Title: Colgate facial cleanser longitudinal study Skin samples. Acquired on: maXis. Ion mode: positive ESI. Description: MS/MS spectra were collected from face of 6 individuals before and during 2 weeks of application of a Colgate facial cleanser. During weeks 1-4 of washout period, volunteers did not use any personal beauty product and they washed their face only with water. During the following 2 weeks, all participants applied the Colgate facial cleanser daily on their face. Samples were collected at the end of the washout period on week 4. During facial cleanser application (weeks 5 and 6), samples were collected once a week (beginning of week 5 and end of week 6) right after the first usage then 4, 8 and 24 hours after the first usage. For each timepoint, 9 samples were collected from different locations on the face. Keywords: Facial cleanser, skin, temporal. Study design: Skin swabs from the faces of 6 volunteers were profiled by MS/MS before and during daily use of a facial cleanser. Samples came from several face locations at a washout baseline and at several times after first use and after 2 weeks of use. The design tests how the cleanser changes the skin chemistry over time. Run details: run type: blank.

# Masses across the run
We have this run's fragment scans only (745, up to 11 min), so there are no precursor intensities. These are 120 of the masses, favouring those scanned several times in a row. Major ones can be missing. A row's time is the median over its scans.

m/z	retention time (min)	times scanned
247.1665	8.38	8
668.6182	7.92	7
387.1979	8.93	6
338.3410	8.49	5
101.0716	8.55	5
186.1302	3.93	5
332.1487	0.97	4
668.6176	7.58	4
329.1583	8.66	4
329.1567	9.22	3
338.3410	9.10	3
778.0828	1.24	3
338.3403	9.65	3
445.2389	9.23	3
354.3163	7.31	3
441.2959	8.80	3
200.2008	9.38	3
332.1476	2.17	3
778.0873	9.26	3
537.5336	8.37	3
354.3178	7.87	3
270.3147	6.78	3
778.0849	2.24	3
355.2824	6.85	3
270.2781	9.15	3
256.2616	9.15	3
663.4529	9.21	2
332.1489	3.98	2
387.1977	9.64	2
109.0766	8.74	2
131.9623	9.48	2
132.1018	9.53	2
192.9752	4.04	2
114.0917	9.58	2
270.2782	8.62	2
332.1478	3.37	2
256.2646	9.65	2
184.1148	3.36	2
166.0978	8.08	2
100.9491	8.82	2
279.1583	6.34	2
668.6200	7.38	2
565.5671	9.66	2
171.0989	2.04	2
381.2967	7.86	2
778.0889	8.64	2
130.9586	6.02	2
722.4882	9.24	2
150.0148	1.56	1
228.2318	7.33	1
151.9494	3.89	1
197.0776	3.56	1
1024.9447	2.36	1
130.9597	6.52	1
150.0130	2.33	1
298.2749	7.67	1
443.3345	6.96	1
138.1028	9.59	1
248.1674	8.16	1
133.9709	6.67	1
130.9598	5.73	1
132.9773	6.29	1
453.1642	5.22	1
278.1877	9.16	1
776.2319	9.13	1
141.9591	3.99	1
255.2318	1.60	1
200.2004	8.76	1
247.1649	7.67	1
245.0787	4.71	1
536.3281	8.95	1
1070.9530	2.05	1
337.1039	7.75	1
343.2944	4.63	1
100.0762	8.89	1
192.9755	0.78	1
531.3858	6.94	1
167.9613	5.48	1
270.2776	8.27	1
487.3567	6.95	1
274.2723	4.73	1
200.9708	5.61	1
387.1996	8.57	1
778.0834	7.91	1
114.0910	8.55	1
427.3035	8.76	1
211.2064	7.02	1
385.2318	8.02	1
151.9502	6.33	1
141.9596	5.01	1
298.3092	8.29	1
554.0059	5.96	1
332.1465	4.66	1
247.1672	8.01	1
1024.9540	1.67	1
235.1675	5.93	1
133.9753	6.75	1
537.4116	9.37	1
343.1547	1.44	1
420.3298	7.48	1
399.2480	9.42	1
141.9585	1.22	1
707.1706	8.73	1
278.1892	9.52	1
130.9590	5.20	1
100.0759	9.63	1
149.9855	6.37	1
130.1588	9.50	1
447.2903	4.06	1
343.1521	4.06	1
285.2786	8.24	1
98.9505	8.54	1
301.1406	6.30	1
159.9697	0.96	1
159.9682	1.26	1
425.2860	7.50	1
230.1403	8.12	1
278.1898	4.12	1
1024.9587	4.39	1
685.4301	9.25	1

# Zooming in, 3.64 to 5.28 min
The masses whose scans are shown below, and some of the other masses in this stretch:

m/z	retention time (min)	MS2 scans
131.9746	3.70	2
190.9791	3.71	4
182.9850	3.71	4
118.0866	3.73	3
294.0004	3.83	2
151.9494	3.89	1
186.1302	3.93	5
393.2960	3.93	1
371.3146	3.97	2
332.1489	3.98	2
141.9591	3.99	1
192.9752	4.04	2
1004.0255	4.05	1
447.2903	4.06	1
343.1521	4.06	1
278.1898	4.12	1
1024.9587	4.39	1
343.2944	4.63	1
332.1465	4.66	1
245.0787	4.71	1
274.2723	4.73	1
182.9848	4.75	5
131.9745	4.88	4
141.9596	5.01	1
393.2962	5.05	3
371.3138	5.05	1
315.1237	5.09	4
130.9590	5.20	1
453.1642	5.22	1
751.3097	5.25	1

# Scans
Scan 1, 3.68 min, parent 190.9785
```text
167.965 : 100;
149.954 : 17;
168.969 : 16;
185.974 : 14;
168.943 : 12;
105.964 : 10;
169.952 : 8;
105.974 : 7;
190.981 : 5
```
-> Likely inorganic or metal-containing ion. (p = 0.80)

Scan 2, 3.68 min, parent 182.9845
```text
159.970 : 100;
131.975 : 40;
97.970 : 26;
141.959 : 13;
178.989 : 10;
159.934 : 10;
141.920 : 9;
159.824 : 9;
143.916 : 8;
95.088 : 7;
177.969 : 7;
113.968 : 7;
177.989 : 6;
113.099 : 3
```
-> Likely inorganic or metal-containing ion. (p = 0.80)

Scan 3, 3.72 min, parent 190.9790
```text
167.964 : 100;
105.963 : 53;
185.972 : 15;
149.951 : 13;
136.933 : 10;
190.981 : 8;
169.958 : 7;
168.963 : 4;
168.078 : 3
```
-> Likely inorganic or metal-containing ion. (p = 0.80)

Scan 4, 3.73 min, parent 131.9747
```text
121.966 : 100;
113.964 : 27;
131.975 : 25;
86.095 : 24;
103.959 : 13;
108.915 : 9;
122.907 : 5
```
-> Likely inorganic or metal-containing ion. (p = 0.80)

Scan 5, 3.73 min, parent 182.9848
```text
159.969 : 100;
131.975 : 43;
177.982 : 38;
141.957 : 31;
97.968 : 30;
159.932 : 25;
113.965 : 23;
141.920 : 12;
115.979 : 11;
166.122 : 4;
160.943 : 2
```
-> Likely inorganic or metal-containing ion. (p = 0.80)

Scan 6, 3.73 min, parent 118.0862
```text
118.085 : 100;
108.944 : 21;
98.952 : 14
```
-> The ion is C5H12NO2+.

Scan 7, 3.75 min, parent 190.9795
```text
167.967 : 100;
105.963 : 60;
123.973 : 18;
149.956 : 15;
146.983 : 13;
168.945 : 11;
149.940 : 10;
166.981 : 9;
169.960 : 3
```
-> Likely inorganic or metal-containing ion. (p = 0.80)

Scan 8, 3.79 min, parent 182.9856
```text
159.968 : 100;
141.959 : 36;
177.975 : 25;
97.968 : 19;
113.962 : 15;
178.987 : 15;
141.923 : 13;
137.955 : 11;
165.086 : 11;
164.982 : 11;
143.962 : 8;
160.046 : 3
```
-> Likely inorganic or metal-containing ion. (p = 0.80)

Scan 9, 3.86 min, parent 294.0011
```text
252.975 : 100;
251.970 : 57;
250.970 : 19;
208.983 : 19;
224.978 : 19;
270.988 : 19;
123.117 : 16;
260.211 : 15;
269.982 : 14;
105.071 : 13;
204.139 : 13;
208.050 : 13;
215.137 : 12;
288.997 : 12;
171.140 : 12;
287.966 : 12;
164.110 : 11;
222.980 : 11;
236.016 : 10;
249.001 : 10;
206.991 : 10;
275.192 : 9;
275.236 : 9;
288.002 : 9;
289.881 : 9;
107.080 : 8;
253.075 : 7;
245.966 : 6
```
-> Likely inorganic or metal-containing ion. A better scan would help confirm this. (p = 0.74)

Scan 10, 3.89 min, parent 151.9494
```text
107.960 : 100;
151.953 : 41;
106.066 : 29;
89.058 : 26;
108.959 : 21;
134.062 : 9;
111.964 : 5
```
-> Precursor loses CO2 to 107.960.

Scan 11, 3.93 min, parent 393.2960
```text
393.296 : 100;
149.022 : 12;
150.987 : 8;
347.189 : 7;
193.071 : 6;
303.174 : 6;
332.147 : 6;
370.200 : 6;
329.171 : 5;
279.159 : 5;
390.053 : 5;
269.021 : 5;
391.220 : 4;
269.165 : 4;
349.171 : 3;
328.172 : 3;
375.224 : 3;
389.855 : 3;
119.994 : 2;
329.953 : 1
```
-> The ion is C22H42NaO4+. Another ion of the same compound would help confirm this.

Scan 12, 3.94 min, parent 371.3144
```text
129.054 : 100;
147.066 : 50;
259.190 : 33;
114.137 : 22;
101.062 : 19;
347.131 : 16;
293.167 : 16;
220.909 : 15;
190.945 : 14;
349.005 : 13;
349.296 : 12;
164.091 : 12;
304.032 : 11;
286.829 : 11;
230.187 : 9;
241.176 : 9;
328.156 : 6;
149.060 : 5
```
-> Assigned ions: 259.190 C14H27O4+, 147.066 C6H11O4+, 129.054 C6H9O3+. The ion is C22H43O4+. (p = 0.98)

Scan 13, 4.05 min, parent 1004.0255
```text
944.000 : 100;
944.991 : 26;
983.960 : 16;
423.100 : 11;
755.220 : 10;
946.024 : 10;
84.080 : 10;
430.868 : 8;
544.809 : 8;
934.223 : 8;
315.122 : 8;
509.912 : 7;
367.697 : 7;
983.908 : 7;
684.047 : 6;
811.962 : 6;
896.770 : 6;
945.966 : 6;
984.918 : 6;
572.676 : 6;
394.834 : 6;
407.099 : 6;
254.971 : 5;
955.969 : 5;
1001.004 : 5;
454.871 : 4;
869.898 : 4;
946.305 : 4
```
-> Precursor loses C2H4O2 to 944.000.

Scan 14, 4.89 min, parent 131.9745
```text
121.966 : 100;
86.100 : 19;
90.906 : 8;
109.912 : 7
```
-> Likely inorganic or metal-containing ion. A better scan would help confirm this. (p = 0.74)

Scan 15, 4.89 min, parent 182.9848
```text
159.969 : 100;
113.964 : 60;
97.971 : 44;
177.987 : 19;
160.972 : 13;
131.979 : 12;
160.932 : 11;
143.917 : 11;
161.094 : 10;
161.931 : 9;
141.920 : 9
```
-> Likely inorganic or metal-containing ion. (p = 0.80)

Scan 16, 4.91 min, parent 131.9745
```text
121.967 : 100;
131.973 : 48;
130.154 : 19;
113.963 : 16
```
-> Likely inorganic or metal-containing ion. (p = 0.80)

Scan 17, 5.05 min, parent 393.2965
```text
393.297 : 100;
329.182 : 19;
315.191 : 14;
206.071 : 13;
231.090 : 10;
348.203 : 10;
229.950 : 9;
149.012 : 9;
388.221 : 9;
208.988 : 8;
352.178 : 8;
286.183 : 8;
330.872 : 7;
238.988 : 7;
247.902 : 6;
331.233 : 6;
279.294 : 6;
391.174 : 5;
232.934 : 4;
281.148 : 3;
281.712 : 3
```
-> Best ion formula, uncertain: C22H42NaO4+. Another ion of the same compound would help confirm this.

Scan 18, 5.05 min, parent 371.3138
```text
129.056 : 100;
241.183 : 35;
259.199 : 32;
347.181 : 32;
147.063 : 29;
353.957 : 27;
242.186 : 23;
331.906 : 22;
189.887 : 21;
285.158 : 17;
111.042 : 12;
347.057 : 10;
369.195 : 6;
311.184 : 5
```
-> The ion is C22H43O4+. Much of the strong signal is not assigned to this ion.

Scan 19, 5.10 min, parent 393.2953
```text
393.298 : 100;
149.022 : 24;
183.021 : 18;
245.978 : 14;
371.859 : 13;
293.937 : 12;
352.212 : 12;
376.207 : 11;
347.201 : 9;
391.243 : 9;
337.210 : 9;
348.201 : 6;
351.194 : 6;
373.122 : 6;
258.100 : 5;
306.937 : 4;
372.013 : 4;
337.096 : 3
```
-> Best ion formula, uncertain: C22H42NaO4+. Another ion of the same compound would help confirm this.

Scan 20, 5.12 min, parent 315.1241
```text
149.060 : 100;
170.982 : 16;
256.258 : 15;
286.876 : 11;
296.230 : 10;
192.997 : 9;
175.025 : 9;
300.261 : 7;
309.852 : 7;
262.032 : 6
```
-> Tentatively Diethylene glycol dibenzoate, O=C(OCCOCCOC(=O)c1ccccc1)c1ccccc1 (C18H18O5, [M+H]+). A better scan would help confirm this. (p = 0.63).
Candidates for C18H18O5 [M+H]+, with the chance of each:
- Diethylene glycol dibenzoate, O=C(OCCOCCOC(=O)c1ccccc1)c1ccccc1: 0.63
- something else: 0.37

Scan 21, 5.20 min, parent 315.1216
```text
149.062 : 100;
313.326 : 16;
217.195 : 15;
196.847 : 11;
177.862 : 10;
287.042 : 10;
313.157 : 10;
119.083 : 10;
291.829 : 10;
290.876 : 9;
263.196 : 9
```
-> Best ion formula, uncertain: C18H19O5+. A better scan would help confirm this. Much of the strong signal is not assigned to this ion.

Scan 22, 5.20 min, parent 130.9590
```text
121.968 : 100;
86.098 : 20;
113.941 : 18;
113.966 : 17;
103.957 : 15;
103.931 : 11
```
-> Likely inorganic or metal-containing ion. (p = 0.80)

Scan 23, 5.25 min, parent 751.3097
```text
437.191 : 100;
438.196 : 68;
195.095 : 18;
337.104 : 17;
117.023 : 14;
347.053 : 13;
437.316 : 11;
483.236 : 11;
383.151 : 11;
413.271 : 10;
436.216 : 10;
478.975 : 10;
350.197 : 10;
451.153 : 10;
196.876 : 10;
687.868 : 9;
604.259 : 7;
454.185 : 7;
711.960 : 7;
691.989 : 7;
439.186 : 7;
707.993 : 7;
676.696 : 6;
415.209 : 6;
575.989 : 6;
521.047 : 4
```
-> Candidate ion formulas, none certain: C40H51N2O8S2+, score 0.14.

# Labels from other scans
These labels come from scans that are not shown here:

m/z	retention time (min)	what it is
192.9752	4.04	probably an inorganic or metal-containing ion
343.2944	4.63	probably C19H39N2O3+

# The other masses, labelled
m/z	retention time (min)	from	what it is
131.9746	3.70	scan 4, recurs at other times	probably an inorganic or metal-containing ion (perhaps background, or a peak's tail)
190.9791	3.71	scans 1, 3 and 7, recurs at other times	probably an inorganic or metal-containing ion (perhaps background, or a peak's tail)
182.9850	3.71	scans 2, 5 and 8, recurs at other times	probably an inorganic or metal-containing ion (perhaps background, or a peak's tail)
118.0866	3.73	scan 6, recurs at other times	probably C5H12NO2+ (perhaps background, or a peak's tail)
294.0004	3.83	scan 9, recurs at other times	probably an inorganic or metal-containing ion (perhaps background, or a peak's tail)
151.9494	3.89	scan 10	unlabelled
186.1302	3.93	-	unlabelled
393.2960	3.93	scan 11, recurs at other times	probably C22H42NaO4+ (perhaps background, or a peak's tail)
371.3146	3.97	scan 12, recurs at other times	C22H43O4+ (perhaps background, or a peak's tail)
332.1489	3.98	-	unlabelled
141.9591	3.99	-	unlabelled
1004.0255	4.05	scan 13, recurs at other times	unlabelled (perhaps background, or a peak's tail)
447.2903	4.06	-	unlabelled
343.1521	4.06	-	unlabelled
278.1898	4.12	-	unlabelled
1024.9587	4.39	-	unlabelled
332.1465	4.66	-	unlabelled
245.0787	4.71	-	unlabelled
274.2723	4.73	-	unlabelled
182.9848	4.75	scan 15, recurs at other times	probably an inorganic or metal-containing ion (perhaps background, or a peak's tail)
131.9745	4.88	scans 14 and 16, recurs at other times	probably an inorganic or metal-containing ion (perhaps background, or a peak's tail)
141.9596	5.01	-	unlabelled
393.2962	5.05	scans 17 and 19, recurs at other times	tentatively C22H42NaO4+ (perhaps background, or a peak's tail)
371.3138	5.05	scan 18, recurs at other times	probably C22H43O4+ (the spectrum may be mixed) (perhaps background, or a peak's tail)
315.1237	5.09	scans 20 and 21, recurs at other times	tentatively Diethylene glycol dibenzoate, C18H18O5 [M+H]+, usually a lab contaminant (perhaps background, or a peak's tail)
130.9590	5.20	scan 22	probably an inorganic or metal-containing ion
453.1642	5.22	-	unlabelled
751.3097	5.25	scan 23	unlabelled